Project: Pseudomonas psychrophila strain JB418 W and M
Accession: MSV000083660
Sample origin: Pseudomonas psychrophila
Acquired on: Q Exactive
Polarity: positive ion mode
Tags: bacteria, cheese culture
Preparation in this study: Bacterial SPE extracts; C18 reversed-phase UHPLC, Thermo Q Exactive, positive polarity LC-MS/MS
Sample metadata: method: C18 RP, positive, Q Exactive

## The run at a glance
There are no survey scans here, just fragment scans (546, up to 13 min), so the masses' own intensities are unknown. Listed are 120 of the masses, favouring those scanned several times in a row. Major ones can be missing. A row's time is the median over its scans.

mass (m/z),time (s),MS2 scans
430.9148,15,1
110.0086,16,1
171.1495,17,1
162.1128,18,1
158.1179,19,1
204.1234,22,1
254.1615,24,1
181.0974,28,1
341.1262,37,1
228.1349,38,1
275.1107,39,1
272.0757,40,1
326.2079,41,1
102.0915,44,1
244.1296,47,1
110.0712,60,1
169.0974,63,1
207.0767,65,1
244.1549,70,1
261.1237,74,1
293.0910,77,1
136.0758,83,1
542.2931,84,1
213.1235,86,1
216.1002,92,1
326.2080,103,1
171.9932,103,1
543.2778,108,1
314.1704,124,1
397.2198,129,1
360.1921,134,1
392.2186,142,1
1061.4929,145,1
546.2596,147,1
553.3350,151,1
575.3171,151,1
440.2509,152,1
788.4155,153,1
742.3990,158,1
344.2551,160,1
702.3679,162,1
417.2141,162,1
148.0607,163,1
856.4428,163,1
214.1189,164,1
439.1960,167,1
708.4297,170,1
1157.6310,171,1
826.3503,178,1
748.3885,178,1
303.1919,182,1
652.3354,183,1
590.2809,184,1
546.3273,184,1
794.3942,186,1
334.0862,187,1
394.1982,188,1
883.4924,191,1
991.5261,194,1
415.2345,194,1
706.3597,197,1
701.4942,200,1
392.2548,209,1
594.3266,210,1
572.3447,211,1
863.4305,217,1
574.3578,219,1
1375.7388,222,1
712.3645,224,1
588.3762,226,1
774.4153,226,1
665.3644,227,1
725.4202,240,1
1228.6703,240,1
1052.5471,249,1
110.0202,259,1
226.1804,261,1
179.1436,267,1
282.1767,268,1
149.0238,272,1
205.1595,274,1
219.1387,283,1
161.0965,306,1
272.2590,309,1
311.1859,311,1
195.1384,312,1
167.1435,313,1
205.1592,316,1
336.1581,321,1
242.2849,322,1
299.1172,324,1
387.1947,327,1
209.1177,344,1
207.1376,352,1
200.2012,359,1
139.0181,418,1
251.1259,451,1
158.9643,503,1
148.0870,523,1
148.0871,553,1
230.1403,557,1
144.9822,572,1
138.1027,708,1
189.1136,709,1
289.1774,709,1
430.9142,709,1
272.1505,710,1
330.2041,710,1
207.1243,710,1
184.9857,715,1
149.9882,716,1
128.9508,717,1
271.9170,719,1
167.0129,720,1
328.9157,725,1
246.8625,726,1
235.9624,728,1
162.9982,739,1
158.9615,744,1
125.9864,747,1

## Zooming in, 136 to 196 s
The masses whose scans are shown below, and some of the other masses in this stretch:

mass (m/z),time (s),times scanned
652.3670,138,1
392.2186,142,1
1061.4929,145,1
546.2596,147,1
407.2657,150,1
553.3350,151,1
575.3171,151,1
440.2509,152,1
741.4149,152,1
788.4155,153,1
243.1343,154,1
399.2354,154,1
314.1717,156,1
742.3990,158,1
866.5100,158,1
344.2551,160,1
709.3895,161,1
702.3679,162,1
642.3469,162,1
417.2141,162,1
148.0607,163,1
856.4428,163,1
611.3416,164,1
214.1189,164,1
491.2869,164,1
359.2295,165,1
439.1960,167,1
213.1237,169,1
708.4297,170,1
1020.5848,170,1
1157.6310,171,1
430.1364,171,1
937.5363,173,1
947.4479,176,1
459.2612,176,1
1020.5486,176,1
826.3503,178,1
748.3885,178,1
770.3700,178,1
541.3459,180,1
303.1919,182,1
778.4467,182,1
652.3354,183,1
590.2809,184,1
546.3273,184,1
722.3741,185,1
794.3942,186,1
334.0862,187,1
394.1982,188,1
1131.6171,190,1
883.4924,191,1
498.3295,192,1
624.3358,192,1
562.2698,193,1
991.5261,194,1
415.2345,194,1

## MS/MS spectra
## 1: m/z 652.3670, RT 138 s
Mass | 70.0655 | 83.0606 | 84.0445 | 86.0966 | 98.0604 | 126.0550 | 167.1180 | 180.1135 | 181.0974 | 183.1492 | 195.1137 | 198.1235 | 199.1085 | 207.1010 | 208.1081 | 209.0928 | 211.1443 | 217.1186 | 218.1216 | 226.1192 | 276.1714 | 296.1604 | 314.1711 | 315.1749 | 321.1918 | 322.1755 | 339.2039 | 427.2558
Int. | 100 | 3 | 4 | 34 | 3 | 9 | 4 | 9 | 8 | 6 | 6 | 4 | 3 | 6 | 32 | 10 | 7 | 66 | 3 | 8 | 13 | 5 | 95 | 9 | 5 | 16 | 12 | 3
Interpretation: Ion C30H50N7O9+, likely [M+H]+ of C30H49N7O9; structure open. Estimated probability 0.92.
Annotated peaks:
  70.0655 = C4H8N+
  86.0966 = C5H12N+
  126.0550 = C6H8NO2+
  180.1135 = C9H14N3O+
  181.0974 = C9H13N2O2+
  183.1492 = C10H19N2O+
  195.1137 = C10H15N2O2+
  207.1010 = C12H15O3+
  208.1081 = C10H14N3O2+
  209.0928 = C10H13N2O3+
  211.1443 = C11H19N2O2+
  217.1186 = C9H17N2O4+
  226.1192 = C10H16N3O3+
  276.1714 = C15H22N3O2+
  296.1604 = C14H22N3O4+
  314.1711 = C14H24N3O5+
  322.1755 = C14H22N6O3+•
  339.2039 = C16H27N4O4+

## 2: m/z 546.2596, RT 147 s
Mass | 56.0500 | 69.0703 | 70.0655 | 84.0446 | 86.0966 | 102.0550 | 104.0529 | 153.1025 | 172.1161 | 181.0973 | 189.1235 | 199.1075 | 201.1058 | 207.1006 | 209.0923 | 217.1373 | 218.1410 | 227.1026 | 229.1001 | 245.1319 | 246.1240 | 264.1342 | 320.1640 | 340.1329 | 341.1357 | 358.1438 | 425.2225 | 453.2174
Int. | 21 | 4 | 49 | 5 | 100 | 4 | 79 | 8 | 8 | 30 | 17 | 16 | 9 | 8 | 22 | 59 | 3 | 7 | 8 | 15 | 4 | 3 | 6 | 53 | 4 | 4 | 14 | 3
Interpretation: Ion C23H40N5O8S+, likely [M+H]+ of C23H39N5O8S; structure open. Estimated probability 0.98. Class: Polypeptides.
Annotated peaks:
  56.0500 = C3H6N+
  70.0655 = C4H8N+
  84.0446 = C4H6NO+
  86.0966 = C5H12N+
  104.0529 = C4H10NS+
  153.1025 = C8H13N2O+
  172.1161 = C9H18NS+
  181.0973 = C9H13N2O2+
  189.1235 = C8H17N2O3+
  199.1075 = C9H15N2O3+
  201.1058 = C9H17N2OS+
  209.0923 = C10H13N2O3+
  217.1373 = C10H21N2OS+
  227.1026 = C10H15N2O4+
  229.1001 = C10H17N2O2S+
  246.1240 = C13H16N3O2+
  320.1640 = C13H26N3O4S+
  340.1329 = C15H22N3O4S+
  358.1438 = C15H24N3O5S+ (loss of C8H16N2O3)
  425.2225 = C20H33N4O4S+ (loss of C3H7NO4)
Candidates for C23H39N5O8S [M+H]+, with the chance of each:
  0.12 CSCCC(NC(=O)C1CCCN1C(=O)C(N)CCC(=O)O)C(=O)NC(CC(C)C)C(=O)NCC(=O)O (in silico)
  0.04 CCC(C)C(NC(=O)C(CCSC)NC(=O)C1CCCN1C(=O)C(N)CCC(=O)O)C(=O)NCC(=O)O (in silico)
  0.84 other

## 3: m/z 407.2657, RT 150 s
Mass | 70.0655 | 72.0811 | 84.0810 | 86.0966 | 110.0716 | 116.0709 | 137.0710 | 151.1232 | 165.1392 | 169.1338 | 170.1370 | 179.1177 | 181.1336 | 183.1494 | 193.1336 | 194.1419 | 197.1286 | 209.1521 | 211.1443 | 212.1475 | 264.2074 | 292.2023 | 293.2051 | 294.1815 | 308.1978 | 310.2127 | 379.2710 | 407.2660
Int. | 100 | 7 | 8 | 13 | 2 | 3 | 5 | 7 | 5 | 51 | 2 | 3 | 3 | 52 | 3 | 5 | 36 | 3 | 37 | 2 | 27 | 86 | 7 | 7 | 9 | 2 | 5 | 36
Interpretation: Composition C21H35N4O4+; not identified further. Estimated probability 1.00.
Annotated peaks:
  70.0655 = C4H8N+
  72.0811 = C4H10N+
  84.0810 = C5H10N+
  86.0966 = C5H12N+
  137.0710 = C7H9N2O+
  151.1232 = C9H15N2+
  165.1392 = C10H17N2+
  169.1338 = C9H17N2O+
  183.1494 = C10H19N2O+
  197.1286 = C10H17N2O2+
  211.1443 = C11H19N2O2+ (loss of C10H16N2O2)
  264.2074 = C15H26N3O+ (loss of C6H9NO3)
  292.2023 = C16H26N3O2+ (loss of C5H9NO2)
  294.1815 = C15H24N3O3+ (loss of C6H11NO)
  308.1978 = C16H26N3O3+ (loss of C5H9NO)
  379.2710 = C20H35N4O3+ (loss of CO)
  407.2660 = precursor

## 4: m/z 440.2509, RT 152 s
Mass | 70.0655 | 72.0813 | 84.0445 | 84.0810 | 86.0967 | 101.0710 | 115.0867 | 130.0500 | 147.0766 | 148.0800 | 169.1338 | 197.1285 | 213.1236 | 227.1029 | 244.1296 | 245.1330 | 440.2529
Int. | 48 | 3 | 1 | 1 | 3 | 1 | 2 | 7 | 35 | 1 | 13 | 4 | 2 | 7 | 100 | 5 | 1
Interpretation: Ion C20H34N5O6+, likely [M+H]+ of C20H33N5O6; structure open. Estimated probability 1.00. Class: Polypeptides.
Annotated peaks:
  70.0655 = C4H8N+
  130.0500 = C5H8NO3+
  147.0766 = C5H11N2O3+
  169.1338 = C9H17N2O+
  197.1285 = C10H17N2O2+
  227.1029 = C10H15N2O4+
  244.1296 = C10H18N3O4+ (loss of C10H16N2O2)
  440.2529 = precursor
Candidates for C20H33N5O6 [M+H]+, with the chance of each:
  0.22 CC(C)C(NC(=O)C1CCCN1)C(=O)N1CCCC1C(=O)NC(CCC(N)=O)C(=O)O (in silico)
  0.78 other

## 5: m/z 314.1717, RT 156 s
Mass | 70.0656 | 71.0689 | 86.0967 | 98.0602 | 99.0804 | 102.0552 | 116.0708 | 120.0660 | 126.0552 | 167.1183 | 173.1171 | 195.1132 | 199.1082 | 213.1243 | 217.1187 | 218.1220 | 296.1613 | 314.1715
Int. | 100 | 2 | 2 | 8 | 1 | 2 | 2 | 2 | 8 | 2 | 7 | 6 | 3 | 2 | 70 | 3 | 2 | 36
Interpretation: Composition C14H24N3O5+; not identified further. Estimated probability 1.00. Class: Polypeptides.
Annotated peaks:
  70.0656 = C4H8N+
  98.0602 = C5H8NO+
  126.0552 = C6H8NO2+ (loss of C8H16N2O3)
  173.1171 = C9H17O3+ (loss of C5H7N3O2)
  195.1132 = C10H15N2O2+ (loss of C4H9NO3)
  217.1187 = C9H17N2O4+ (loss of C5H7NO)
  314.1715 = precursor

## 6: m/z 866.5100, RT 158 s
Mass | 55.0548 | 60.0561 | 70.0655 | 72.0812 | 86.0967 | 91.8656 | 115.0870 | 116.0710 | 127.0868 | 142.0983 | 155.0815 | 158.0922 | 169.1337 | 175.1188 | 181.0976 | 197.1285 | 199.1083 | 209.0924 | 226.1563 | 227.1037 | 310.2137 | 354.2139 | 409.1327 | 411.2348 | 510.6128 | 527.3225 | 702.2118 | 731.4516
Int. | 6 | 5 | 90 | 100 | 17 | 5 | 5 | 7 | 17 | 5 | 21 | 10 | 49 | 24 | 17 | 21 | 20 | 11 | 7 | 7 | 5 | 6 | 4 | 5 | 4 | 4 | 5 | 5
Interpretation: Ion C39H68N11O11+, likely [M+H]+ of C39H67N11O11; structure open. Estimated probability 0.93. Class: Polypeptides.
Annotated peaks:
  55.0548 = C4H7+
  70.0655 = C4H8N+
  72.0812 = C4H10N+
  86.0967 = C5H12N+
  115.0870 = C5H11N2O+
  116.0710 = C5H10NO2+
  127.0868 = C6H11N2O+
  142.0983 = C6H12N3O+
  155.0815 = C7H11N2O2+
  158.0922 = C6H12N3O2+
  169.1337 = C9H17N2O+
  175.1188 = C6H15N4O2+
  181.0976 = C9H13N2O2+
  197.1285 = C10H17N2O2+
  199.1083 = C9H15N2O3+
  209.0924 = C10H13N2O3+
  310.2137 = C16H28N3O3+
Candidates for C39H67N11O11 [M+H]+, with the chance of each:
  0.35 CC(C)CC(NC(=O)C(NC(=O)C1CCCN1C(=O)C(N)CCC(=O)O)C(C)C)C(=O)NCC(=O)N1CCCC1C(=O)NC(C(=O)NC(CCCN=C(N)N)C(=O)O)C(C)C
  0.65 other

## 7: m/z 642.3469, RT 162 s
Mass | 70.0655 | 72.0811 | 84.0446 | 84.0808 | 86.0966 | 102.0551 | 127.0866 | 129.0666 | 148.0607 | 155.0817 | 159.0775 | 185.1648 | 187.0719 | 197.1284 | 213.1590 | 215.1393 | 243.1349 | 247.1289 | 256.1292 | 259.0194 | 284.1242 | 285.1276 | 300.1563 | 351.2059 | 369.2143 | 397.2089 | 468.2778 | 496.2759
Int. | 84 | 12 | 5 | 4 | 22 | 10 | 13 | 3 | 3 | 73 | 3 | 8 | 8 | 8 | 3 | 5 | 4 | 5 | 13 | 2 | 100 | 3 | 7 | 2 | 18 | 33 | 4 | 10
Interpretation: Small ions: 155.0817 C7H11N2O2+, 127.0866 C6H11N2O+, 102.0551 C4H8NO2+, 86.0966 C5H12N+, 72.0811 C4H10N+, 70.0655 C4H8N+. Possible markers: 86.0966 (leucine or isoleucine immonium), 70.0655 (proline immonium). Formula: undetermined. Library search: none.

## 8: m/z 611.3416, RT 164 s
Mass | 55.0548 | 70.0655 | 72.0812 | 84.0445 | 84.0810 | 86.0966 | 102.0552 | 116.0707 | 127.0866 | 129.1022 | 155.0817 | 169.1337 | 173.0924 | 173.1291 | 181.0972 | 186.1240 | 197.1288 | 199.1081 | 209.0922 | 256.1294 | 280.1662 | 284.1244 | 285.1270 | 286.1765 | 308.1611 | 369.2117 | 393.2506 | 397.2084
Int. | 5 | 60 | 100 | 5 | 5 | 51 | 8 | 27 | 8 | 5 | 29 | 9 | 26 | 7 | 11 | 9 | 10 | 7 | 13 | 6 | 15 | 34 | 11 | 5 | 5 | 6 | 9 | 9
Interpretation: Ion C28H47N6O9+, likely [M+H]+ of C28H46N6O9; structure open. Estimated probability 0.98. Class: Polypeptides.
Annotated peaks:
  55.0548 = C4H7+
  70.0655 = C4H8N+
  72.0812 = C4H10N+
  84.0445 = C4H6NO+
  84.0810 = C5H10N+
  86.0966 = C5H12N+
  102.0552 = C4H8NO2+
  116.0707 = C5H10NO2+
  127.0866 = C6H11N2O+
  129.1022 = C6H13N2O+
  155.0817 = C7H11N2O2+
  169.1337 = C9H17N2O+
  173.0924 = C7H13N2O3+
  173.1291 = C8H17N2O2+
  181.0972 = C9H13N2O2+
  186.1240 = C8H16N3O2+
  197.1288 = C10H17N2O2+
  199.1081 = C9H15N2O3+
  209.0922 = C10H13N2O3+
  256.1294 = C11H18N3O4+
  280.1662 = C14H22N3O3+
  284.1244 = C12H18N3O5+
  286.1765 = C13H24N3O4+
  308.1611 = C15H22N3O4+
  369.2117 = C16H33O9+
  393.2506 = C20H33N4O4+
  397.2084 = C18H29N4O6+
Candidates for C28H46N6O9 [M+H]+, with the chance of each:
  0.09 CC(C)CC(NC(=O)C(NC(=O)C1CCCN1C(=O)C(N)CCC(=O)O)C(C)C)C(=O)NCC(=O)N1CCCC1C(=O)O (in silico)
  0.05 CCC(C)C(NC(=O)C(NC(=O)C1CCCN1C(=O)C(N)CCC(=O)O)C(C)C)C(=O)NCC(=O)N1CCCC1C(=O)O (in silico)
  0.86 other

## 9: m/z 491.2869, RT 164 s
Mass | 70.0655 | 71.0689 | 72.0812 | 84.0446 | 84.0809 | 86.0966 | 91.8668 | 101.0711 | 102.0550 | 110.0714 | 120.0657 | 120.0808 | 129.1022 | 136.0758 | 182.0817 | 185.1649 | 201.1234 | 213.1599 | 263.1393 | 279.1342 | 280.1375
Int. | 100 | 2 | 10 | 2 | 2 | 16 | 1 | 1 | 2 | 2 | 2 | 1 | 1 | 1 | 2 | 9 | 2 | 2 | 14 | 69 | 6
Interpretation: Ion C25H39N4O6+, likely [M+H]+ of C25H38N4O6; structure open. Estimated probability 0.99.
Annotated peaks:
  70.0655 = C4H8N+
  72.0812 = C4H10N+
  86.0966 = C5H12N+
  185.1649 = C10H21N2O+
  263.1393 = C14H19N2O3+
  279.1342 = C14H19N2O4+
Candidates for C25H38N4O6 [M+H]+, with the chance of each:
  0.08 CCC(C)C(N)C(=O)NC(C(=O)N1CCCC1C(=O)NC(Cc1ccc(O)cc1)C(=O)O)C(C)C (in silico)
  0.03 CCC(C)C(NC(=O)C(N)C(C)C)C(=O)N1CCCC1C(=O)NC(Cc1ccc(O)cc1)C(=O)O (in silico)
  0.89 other

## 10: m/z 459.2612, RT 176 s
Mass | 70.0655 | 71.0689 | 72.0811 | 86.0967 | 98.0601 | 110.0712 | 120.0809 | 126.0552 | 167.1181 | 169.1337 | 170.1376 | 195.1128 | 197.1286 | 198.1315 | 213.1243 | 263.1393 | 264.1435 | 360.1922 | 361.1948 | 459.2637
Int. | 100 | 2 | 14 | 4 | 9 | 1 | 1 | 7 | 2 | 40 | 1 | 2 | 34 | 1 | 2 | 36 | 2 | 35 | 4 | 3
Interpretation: Ion C24H35N4O5+, likely [M+H]+ of C24H34N4O5; structure open. Estimated probability 1.00. Class: Polypeptides.
Annotated peaks:
  70.0655 = C4H8N+
  72.0811 = C4H10N+
  98.0601 = C5H8NO+
  126.0552 = C6H8NO2+
  169.1337 = C9H17N2O+
  197.1286 = C10H17N2O2+
  263.1393 = C14H19N2O3+ (loss of C10H16N2O2)
  360.1922 = C19H26N3O4+ (loss of C5H9NO)
  459.2637 = precursor
Candidates for C24H34N4O5 [M+H]+, with the chance of each:
  0.22 CC(C)C(N)C(=O)N1CCCC1C(=O)N1CCCC1C(=O)NC(Cc1ccccc1)C(=O)O (in silico)
  0.78 other

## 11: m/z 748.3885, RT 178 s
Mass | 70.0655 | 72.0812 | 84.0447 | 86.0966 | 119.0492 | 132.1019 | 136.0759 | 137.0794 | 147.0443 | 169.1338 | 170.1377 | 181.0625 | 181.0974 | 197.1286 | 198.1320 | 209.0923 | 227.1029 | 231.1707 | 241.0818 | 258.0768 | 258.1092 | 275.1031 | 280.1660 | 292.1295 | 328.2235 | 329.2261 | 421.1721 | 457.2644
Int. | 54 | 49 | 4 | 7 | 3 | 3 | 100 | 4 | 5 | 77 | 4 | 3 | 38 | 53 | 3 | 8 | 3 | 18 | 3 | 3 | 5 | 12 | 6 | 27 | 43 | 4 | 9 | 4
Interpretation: [M+H]+ of C35H53N7O11; a weak lead is CC(C)CC(NC(=O)C(NC(=O)C1CCCN1C(=O)C(CCC(=O)O)NC(=O)C(CCC(N)=O)NC(=O)C(N)Cc1ccc(O)cc1)C(C)C)C(=O)O or something close to it. Estimated probability 0.54. Class: Carboxylic acids and derivatives.
Annotated peaks:
  70.0655 = C4H8N+
  72.0812 = C4H10N+
  84.0447 = C4H6NO+
  86.0966 = C5H12N+
  136.0759 = C8H10NO+
  147.0443 = C9H7O2+
  169.1338 = C9H17N2O+
  181.0974 = C9H13N2O2+
  197.1286 = C10H17N2O2+
  209.0923 = C10H13N2O3+
  231.1707 = C11H23N2O3+
  258.1092 = C10H16N3O5+
  275.1031 = C14H15N2O4+
  280.1660 = C14H22N3O3+
  292.1295 = C14H18N3O4+
  328.2235 = C16H30N3O4+

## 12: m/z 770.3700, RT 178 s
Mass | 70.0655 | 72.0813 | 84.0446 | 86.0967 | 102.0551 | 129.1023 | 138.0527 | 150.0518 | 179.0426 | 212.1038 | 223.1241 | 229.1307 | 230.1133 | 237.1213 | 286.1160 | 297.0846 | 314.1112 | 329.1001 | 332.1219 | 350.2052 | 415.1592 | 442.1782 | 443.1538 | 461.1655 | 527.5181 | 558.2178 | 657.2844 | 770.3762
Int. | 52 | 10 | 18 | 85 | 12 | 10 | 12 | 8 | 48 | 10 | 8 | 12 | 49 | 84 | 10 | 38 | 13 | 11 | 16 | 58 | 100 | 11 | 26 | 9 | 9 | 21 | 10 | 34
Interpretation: Comes out with scan 11, and together they fit one molecule, C35H53N7O11, as [M+H]+ there and [M+Na]+ here. The ion is then C35H53N7NaO11+.
Annotated peaks:
  70.0655 = C4H8N+
  72.0813 = C4H10N+
  84.0446 = C4H6NO+
  86.0967 = C5H12N+
  102.0551 = C4H8NO2+
  129.1023 = C6H13N2O+
  179.0426 = C6H8N2NaO3+
  212.1038 = C9H14N3O3+
  223.1241 = C15H15N2+
  237.1213 = C10H18N2NaO3+
  297.0846 = C14H14N2NaO4+
  314.1112 = C14H17N3NaO4+
  332.1219 = C14H19N3NaO5+
  350.2052 = C16H29N3NaO4+
  442.1782 = C14H28N5O11+
  461.1655 = C19H26N4NaO8+
  770.3762 = precursor

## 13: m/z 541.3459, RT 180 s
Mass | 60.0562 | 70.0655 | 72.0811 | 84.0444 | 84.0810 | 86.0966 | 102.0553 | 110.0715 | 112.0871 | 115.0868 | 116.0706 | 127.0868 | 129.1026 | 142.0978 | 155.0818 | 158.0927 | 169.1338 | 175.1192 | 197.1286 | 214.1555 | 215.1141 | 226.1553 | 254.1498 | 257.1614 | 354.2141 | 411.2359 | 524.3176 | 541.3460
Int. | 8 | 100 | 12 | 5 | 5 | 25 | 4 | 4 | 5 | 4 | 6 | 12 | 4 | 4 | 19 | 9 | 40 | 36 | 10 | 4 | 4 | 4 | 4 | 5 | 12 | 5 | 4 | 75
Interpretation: Ion C24H45N8O6+, likely [M+H]+ of C24H44N8O6; structure open. Estimated probability 0.94. Class: Polypeptides.
Annotated peaks:
  70.0655 = C4H8N+
  72.0811 = C4H10N+
  84.0444 = C4H6NO+
  84.0810 = C5H10N+
  86.0966 = C5H12N+
  110.0715 = C5H8N3+
  112.0871 = C5H10N3+
  116.0706 = C5H10NO2+
  127.0868 = C6H11N2O+
  129.1026 = C6H13N2O+
  155.0818 = C7H11N2O2+
  158.0927 = C6H12N3O2+
  169.1338 = C9H17N2O+
  175.1192 = C6H15N4O2+
  197.1286 = C10H17N2O2+
  226.1553 = C11H20N3O2+
  254.1498 = C12H20N3O3+
  257.1614 = C11H21N4O3+
  354.2141 = C16H28N5O4+ (loss of C8H17N3O2)
  411.2359 = C18H31N6O5+ (loss of C6H14N2O)
  541.3460 = precursor

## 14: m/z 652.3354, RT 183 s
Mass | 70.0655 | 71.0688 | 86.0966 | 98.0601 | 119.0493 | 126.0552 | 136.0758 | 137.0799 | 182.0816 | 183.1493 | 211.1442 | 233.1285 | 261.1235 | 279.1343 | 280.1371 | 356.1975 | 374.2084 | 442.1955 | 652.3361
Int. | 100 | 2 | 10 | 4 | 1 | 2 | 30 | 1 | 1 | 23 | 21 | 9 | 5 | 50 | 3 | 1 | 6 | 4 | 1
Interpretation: Ion C34H46N5O8+, likely [M+H]+ of C34H45N5O8; structure open. Estimated probability 1.00.
Annotated peaks:
  70.0655 = C4H8N+
  86.0966 = C5H12N+
  136.0758 = C8H10NO+
  183.1493 = C10H19N2O+
  211.1442 = C11H19N2O2+
  233.1285 = C13H17N2O2+
  261.1235 = C14H17N2O3+
  279.1343 = C14H19N2O4+
  374.2084 = C20H28N3O4+
  652.3361 = precursor
Candidates for C34H45N5O8 [M+H]+, with the chance of each:
  0.45 CC(C)CC(N)C(=O)N1CCCC1C(=O)NC(Cc1ccc(O)cc1)C(=O)N1CCCC1C(=O)NC(Cc1ccc(O)cc1)C(=O)O
  0.05 CCC(C)C(N)C(=O)N1CCCC1C(=O)NC(Cc1ccc(O)cc1)C(=O)N1CCCC1C(=O)NC(Cc1ccc(O)cc1)C(=O)O (in silico)
  0.50 other

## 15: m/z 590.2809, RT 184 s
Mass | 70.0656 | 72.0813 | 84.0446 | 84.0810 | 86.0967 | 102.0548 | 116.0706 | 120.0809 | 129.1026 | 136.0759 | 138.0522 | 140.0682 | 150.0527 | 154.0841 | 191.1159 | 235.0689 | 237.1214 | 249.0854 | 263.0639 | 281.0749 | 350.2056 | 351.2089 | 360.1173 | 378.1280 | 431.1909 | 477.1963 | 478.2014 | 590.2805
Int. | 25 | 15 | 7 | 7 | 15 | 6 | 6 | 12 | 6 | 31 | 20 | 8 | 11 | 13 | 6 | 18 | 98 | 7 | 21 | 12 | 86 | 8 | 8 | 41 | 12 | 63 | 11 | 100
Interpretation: Ion C26H41N5NaO9+, likely [M+Na]+ of C26H41N5O9; structure open. Estimated probability 0.96. Class: Polypeptides.
Annotated peaks:
  70.0656 = C4H8N+
  72.0813 = C4H10N+
  84.0446 = C4H6NO+
  84.0810 = C5H10N+
  86.0967 = C5H12N+
  102.0548 = C4H8NO2+
  116.0706 = C5H10NO2+
  120.0809 = C8H10N+
  129.1026 = C6H13N2O+
  136.0759 = C8H10NO+
  138.0522 = C5H9NNaO2+
  140.0682 = C5H11NNaO2+
  150.0527 = C6H9NNaO2+
  154.0841 = C6H13NNaO2+
  191.1159 = C9H16N2NaO+
  235.0689 = C9H12N2NaO4+
  237.1214 = C10H18N2NaO3+
  249.0854 = C10H14N2NaO4+
  263.0639 = C10H12N2NaO5+
  281.0749 = C10H14N2NaO6+
  350.2056 = C16H29N3NaO4+
  360.1173 = C15H19N3NaO6+
  378.1280 = C15H21N3NaO7+
  431.1909 = C19H28N4NaO6+ (loss of C7H13NO3)
  477.1963 = C20H30N4NaO8+ (loss of C6H11NO)
  590.2805 = precursor

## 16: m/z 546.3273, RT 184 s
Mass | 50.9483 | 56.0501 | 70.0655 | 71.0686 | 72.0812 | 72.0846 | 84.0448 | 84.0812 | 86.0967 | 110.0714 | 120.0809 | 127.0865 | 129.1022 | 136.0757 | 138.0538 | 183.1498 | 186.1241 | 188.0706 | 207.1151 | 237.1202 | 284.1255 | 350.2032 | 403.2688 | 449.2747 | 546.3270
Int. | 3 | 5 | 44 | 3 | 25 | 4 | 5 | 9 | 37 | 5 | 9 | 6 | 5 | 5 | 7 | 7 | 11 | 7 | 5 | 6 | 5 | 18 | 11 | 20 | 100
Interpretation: Ion C26H45N5NaO6+, likely [M+Na]+ of C26H45N5O6; structure open. Estimated probability 0.98. Class: Polypeptides.
Annotated peaks:
  56.0501 = C3H6N+
  70.0655 = C4H8N+
  72.0812 = C4H10N+
  84.0448 = C4H6NO+
  84.0812 = C5H10N+
  86.0967 = C5H12N+
  110.0714 = C5H8N3+
  120.0809 = C8H10N+
  127.0865 = C6H11N2O+
  129.1022 = C6H13N2O+
  136.0757 = C8H10NO+
  138.0538 = C5H6N4O+•
  183.1498 = C10H19N2O+
  186.1241 = C8H16N3O2+
  188.0706 = C11H10NO2+
  237.1202 = C7H17N4O5+
  350.2032 = C13H28N5O6+ (loss of C13H17Na)
  403.2688 = C20H36N4NaO3+ (loss of C6H9NO3)
  449.2747 = C21H38N4NaO5+ (loss of C5H7NO)
  546.3270 = precursor
Candidates for C26H45N5O6 [M+Na]+, with the chance of each:
  0.08 CCC(C)C(N)C(=O)NC(C(=O)N1CCCC1C(=O)NC(C(=O)N1CCCC1C(=O)O)C(C)C)C(C)C (in silico)
  0.05 CC(C)CC(NC(=O)C(N)C(C)C)C(=O)N1CCCC1C(=O)NC(C(=O)N1CCCC1C(=O)O)C(C)C
  0.04 CC(C)CC(N)C(=O)NC(C(=O)N1CCCC1C(=O)NC(C(=O)N1CCCC1C(=O)O)C(C)C)C(C)C (in silico)
  0.83 other

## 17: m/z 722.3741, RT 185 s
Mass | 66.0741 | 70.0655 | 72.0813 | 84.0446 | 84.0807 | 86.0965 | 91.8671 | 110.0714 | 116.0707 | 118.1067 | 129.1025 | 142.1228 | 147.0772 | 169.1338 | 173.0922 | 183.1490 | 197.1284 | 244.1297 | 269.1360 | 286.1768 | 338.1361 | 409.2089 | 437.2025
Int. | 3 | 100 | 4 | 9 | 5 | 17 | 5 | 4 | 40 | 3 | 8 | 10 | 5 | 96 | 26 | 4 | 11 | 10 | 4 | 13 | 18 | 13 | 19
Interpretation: Ion C33H52N7O11+, likely [M+H]+ of C33H51N7O11; structure open. Estimated probability 0.97. Class: Polypeptides.
Annotated peaks:
  70.0655 = C4H8N+
  72.0813 = C4H10N+
  84.0446 = C4H6NO+
  84.0807 = C5H10N+
  86.0965 = C5H12N+
  110.0714 = C5H8N3+
  116.0707 = C5H10NO2+
  129.1025 = C6H13N2O+
  142.1228 = C8H16NO+
  147.0772 = C5H11N2O3+
  169.1338 = C9H17N2O+
  173.0922 = C7H13N2O3+
  197.1284 = C10H17N2O2+
  244.1297 = C10H18N3O4+
  286.1768 = C13H24N3O4+
  409.2089 = C19H29N4O6+

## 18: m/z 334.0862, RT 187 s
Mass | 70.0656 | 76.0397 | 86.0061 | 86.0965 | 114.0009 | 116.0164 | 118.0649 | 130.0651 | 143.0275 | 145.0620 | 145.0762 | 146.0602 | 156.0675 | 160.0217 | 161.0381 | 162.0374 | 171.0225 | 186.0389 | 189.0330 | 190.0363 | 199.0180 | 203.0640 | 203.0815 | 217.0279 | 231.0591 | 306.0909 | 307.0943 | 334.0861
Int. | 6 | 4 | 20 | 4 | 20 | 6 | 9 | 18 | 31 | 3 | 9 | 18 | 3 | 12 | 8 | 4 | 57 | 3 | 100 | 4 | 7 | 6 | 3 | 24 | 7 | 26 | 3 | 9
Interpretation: Ion C15H16N3O4S+, likely [M+H]+ of C15H15N3O4S; structure open. Estimated probability 0.88. Class: Carboxylic acids and derivatives.
Annotated peaks:
  70.0656 = C4H8N+
  86.0061 = C3H4NS+
  114.0009 = C4H4NOS+
  116.0164 = C4H6NOS+
  118.0649 = C8H8N+
  130.0651 = C9H8N+
  143.0275 = C5H7N2OS+ (loss of C10H9NO3)
  145.0762 = C9H9N2+ (loss of C6H7NO4S)
  146.0602 = C9H8NO+ (loss of C6H8N2O3S)
  160.0217 = C9H6NS+ (loss of C6H10N2O4)
  199.0180 = C7H7N2O3S+ (loss of C8H9NO)
  203.0640 = C11H11N2S+ (loss of C4H5NO4)
  217.0279 = C7H9N2O4S+ (loss of C8H7N)
  231.0591 = C12H11N2OS+ (loss of C3H5NO3)
  306.0909 = C14H16N3O3S+ (loss of CO)
  334.0861 = precursor
Candidates for C15H15N3O4S [M+H]+, with the chance of each:
  0.15 O=C(O)CNC(=O)C1CSC(c2c[nH]c3ccccc23)C(=O)N1 (in silico)
  0.03 O=CN1C(C(=O)NCC(=O)O)CSC1c1c[nH]c2ccccc12 (in silico)
  0.82 other

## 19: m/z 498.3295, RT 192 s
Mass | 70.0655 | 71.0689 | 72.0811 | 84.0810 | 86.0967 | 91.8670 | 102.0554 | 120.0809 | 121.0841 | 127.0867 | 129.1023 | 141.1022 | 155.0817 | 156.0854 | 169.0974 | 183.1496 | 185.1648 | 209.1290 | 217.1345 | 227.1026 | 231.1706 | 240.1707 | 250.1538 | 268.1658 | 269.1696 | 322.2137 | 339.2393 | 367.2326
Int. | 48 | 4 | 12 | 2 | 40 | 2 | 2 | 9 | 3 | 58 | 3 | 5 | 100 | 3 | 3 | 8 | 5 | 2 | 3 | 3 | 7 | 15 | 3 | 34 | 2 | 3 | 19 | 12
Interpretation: Ion C24H44N5O6+, likely [M+H]+ of C24H43N5O6; structure open. Estimated probability 0.99. Class: Polypeptides.
Annotated peaks:
  70.0655 = C4H8N+
  72.0811 = C4H10N+
  86.0967 = C5H12N+
  120.0809 = C8H10N+
  127.0867 = C6H11N2O+
  141.1022 = C7H13N2O+
  155.0817 = C7H11N2O2+
  183.1496 = C10H19N2O+
  185.1648 = C10H21N2O+
  231.1706 = C11H23N2O3+
  240.1707 = C12H22N3O2+
  268.1658 = C13H22N3O3+
  339.2393 = C17H31N4O3+ (loss of C7H13NO3)

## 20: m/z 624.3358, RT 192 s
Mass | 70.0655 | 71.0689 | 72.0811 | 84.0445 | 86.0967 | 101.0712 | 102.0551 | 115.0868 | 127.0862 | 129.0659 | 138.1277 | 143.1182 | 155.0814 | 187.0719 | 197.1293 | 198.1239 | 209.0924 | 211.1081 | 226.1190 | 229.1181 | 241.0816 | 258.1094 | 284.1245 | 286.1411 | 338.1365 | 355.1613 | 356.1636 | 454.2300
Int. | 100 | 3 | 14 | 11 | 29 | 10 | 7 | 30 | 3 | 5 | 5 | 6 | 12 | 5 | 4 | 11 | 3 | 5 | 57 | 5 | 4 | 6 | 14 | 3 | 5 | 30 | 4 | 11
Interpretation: Ion C28H46N7O9+, likely [M+H]+ of C28H45N7O9; structure open. Estimated probability 0.98. Class: Carboxylic acids and derivatives.
Annotated peaks:
  70.0655 = C4H8N+
  72.0811 = C4H10N+
  84.0445 = C4H6NO+
  86.0967 = C5H12N+
  101.0712 = C4H9N2O+
  102.0551 = C4H8NO2+
  115.0868 = C5H11N2O+
  129.0659 = C5H9N2O2+
  138.1277 = C9H16N+
  143.1182 = C7H15N2O+
  155.0814 = C7H11N2O2+
  187.0719 = C7H11N2O4+
  198.1239 = C9H16N3O2+
  211.1081 = C10H15N2O3+
  226.1190 = C10H16N3O3+
  229.1181 = C10H17N2O4+
  241.0816 = C10H13N2O5+
  284.1245 = C12H18N3O5+
  338.1365 = C16H16N7O2+
  355.1613 = C15H23N4O6+
  454.2300 = C20H32N5O7+ (loss of C8H14N2O2)
Candidates for C28H45N7O9 [M+H]+, with the chance of each:
  0.12 CCC(C)C1NC(=O)CNC(=O)C(C(C)C)NC(=O)C(CCC(=O)O)NC(=O)C(CCC(N)=O)NC(=O)C2CCCN2C1=O (in silico)
  0.88 other

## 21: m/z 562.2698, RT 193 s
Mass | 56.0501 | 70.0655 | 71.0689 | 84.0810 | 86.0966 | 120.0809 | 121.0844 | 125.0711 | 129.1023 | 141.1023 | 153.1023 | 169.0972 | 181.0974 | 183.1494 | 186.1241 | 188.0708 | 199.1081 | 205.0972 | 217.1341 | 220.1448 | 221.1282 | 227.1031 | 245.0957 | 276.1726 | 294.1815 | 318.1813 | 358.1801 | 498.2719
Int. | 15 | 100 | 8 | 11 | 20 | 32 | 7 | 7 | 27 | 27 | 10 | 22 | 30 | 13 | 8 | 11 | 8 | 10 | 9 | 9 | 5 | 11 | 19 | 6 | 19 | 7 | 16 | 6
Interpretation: Ion C27H40N5O6S+, likely [M+H]+ of C27H39N5O6S; structure open. Estimated probability 0.97.
Annotated peaks:
  56.0501 = C3H6N+
  70.0655 = C4H8N+
  84.0810 = C5H10N+
  86.0966 = C5H12N+
  120.0809 = C8H10N+
  125.0711 = C6H9N2O+
  129.1023 = C6H13N2O+
  141.1023 = C7H13N2O+
  153.1023 = C8H13N2O+
  169.0972 = C8H13N2O2+
  181.0974 = C9H13N2O2+
  183.1494 = C10H19N2O+
  186.1241 = C8H16N3O2+
  188.0708 = C11H10NO2+
  199.1081 = C9H15N2O3+
  205.0972 = C11H13N2O2+
  217.1341 = C13H17N2O+
  220.1448 = C12H18N3O+
  221.1282 = C12H17N2O2+
  227.1031 = C10H15N2O4+
  294.1815 = C15H24N3O3+
  318.1813 = C17H24N3O3+
  498.2719 = C26H36N5O5+ (loss of CH4OS)

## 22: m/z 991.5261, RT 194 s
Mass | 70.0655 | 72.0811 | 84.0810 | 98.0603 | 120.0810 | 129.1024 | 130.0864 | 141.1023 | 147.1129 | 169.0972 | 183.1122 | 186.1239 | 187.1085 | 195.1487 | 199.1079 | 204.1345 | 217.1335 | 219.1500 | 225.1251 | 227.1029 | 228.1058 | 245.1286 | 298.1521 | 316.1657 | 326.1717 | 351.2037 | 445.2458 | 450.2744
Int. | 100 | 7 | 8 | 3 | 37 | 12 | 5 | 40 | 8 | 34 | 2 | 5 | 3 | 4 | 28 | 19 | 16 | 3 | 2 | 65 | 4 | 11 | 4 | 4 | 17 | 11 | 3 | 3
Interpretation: Composition C49H71N10O12+; not identified further. Estimated probability 0.92.
Annotated peaks:
  70.0655 = C4H8N+
  72.0811 = C4H10N+
  84.0810 = C5H10N+
  120.0810 = C8H10N+
  129.1024 = C6H13N2O+
  130.0864 = C6H12NO2+
  141.1023 = C7H13N2O+
  147.1129 = C6H15N2O2+
  169.0972 = C8H13N2O2+
  186.1239 = C8H16N3O2+
  199.1079 = C9H15N2O3+
  204.1345 = C8H18N3O3+
  217.1335 = C13H17N2O+
  227.1029 = C10H15N2O4+
  245.1286 = C14H17N2O2+
  326.1717 = C15H24N3O5+

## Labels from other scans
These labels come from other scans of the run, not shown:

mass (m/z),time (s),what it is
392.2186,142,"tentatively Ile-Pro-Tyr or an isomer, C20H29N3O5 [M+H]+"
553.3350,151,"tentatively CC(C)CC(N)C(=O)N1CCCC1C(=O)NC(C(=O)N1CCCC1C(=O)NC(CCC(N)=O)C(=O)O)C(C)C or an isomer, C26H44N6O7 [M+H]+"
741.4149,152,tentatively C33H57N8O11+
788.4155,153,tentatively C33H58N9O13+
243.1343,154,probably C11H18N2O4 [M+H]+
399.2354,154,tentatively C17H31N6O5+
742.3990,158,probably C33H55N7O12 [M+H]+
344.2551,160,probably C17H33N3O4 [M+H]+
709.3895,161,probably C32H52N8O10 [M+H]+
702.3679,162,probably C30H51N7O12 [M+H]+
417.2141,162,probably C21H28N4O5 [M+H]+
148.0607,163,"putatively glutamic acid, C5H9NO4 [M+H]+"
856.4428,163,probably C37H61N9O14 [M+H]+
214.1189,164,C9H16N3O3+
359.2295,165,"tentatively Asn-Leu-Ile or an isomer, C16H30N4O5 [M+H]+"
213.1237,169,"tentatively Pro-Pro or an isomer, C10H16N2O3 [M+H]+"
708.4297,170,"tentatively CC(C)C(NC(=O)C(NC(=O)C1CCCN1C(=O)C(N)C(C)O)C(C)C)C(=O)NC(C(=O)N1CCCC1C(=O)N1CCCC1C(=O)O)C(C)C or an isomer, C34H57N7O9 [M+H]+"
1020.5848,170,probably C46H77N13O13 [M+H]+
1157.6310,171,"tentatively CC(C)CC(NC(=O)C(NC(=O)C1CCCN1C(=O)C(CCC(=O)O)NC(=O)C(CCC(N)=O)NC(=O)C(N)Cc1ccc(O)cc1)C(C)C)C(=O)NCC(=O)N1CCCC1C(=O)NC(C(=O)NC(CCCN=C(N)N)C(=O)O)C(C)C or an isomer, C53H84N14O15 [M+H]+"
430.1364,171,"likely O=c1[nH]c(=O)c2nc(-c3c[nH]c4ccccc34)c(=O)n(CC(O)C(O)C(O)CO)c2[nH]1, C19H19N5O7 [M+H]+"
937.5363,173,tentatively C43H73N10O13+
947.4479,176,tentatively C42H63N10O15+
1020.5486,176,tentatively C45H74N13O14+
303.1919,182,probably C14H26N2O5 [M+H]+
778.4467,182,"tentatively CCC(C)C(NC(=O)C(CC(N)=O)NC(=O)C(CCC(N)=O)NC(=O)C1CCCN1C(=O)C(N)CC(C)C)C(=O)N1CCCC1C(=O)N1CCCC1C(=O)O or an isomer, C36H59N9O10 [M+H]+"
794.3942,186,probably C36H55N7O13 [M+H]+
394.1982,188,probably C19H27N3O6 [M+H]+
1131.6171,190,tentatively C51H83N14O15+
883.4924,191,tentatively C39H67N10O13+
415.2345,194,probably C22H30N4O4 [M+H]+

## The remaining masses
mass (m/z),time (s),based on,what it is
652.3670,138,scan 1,probably C30H49N7O9 [M+H]+
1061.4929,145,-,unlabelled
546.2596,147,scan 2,probably C23H39N5O8S [M+H]+
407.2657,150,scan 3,C21H35N4O4+
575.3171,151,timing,probably [M+Na]+ of the molecule that gives 553.3350 (C26H44N6O7)
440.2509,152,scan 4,probably C20H33N5O6 [M+H]+
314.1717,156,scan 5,C14H24N3O5+
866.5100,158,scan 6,probably C39H67N11O11 [M+H]+
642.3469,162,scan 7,unlabelled
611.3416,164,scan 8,probably C28H46N6O9 [M+H]+
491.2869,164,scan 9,probably C25H38N4O6 [M+H]+
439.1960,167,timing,probably [M+Na]+ of the molecule that gives 417.2141 (C21H28N4O5)
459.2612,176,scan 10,probably C24H34N4O5 [M+H]+
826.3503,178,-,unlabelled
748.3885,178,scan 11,"tentatively CC(C)CC(NC(=O)C(NC(=O)C1CCCN1C(=O)C(CCC(=O)O)NC(=O)C(CCC(N)=O)NC(=O)C(N)Cc1ccc(O)cc1)C(C)C)C(=O)O or an isomer, C35H53N7O11 [M+H]+"
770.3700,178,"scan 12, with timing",probably [M+Na]+ of the molecule that gives 748.3885 (C35H53N7O11)
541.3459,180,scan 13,probably C24H44N8O6 [M+H]+
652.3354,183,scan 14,probably C34H45N5O8 [M+H]+
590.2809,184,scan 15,probably C26H41N5O9 [M+Na]+
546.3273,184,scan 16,probably C26H45N5O6 [M+Na]+
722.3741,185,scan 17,probably C33H51N7O11 [M+H]+
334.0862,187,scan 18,probably C15H15N3O4S [M+H]+
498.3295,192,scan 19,probably C24H43N5O6 [M+H]+
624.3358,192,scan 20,probably C28H45N7O9 [M+H]+
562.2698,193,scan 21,probably C27H39N5O6S [M+H]+
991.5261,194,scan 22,C49H71N10O12+

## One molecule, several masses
- At 151 s, 2 masses probably come from one molecule, tentatively CC(C)CC(N)C(=O)N1CCCC1C(=O)NC(C(=O)N1CCCC1C(=O)NC(CCC(N)=O)C(=O)O)C(C)C or an isomer (C26H44N6O7): 553.3350 [M+H]+ and 575.3171 [M+Na]+.
- At 162 s, 2 masses probably come from one molecule, C21H28N4O5: 417.2141 [M+H]+ and 439.1960 [M+Na]+.
- At 178 s, 2 masses probably come from one molecule, tentatively CC(C)CC(NC(=O)C(NC(=O)C1CCCN1C(=O)C(CCC(=O)O)NC(=O)C(CCC(N)=O)NC(=O)C(N)Cc1ccc(O)cc1)C(C)C)C(=O)O or an isomer (C35H53N7O11): 748.3885 [M+H]+ and 770.3700 [M+Na]+.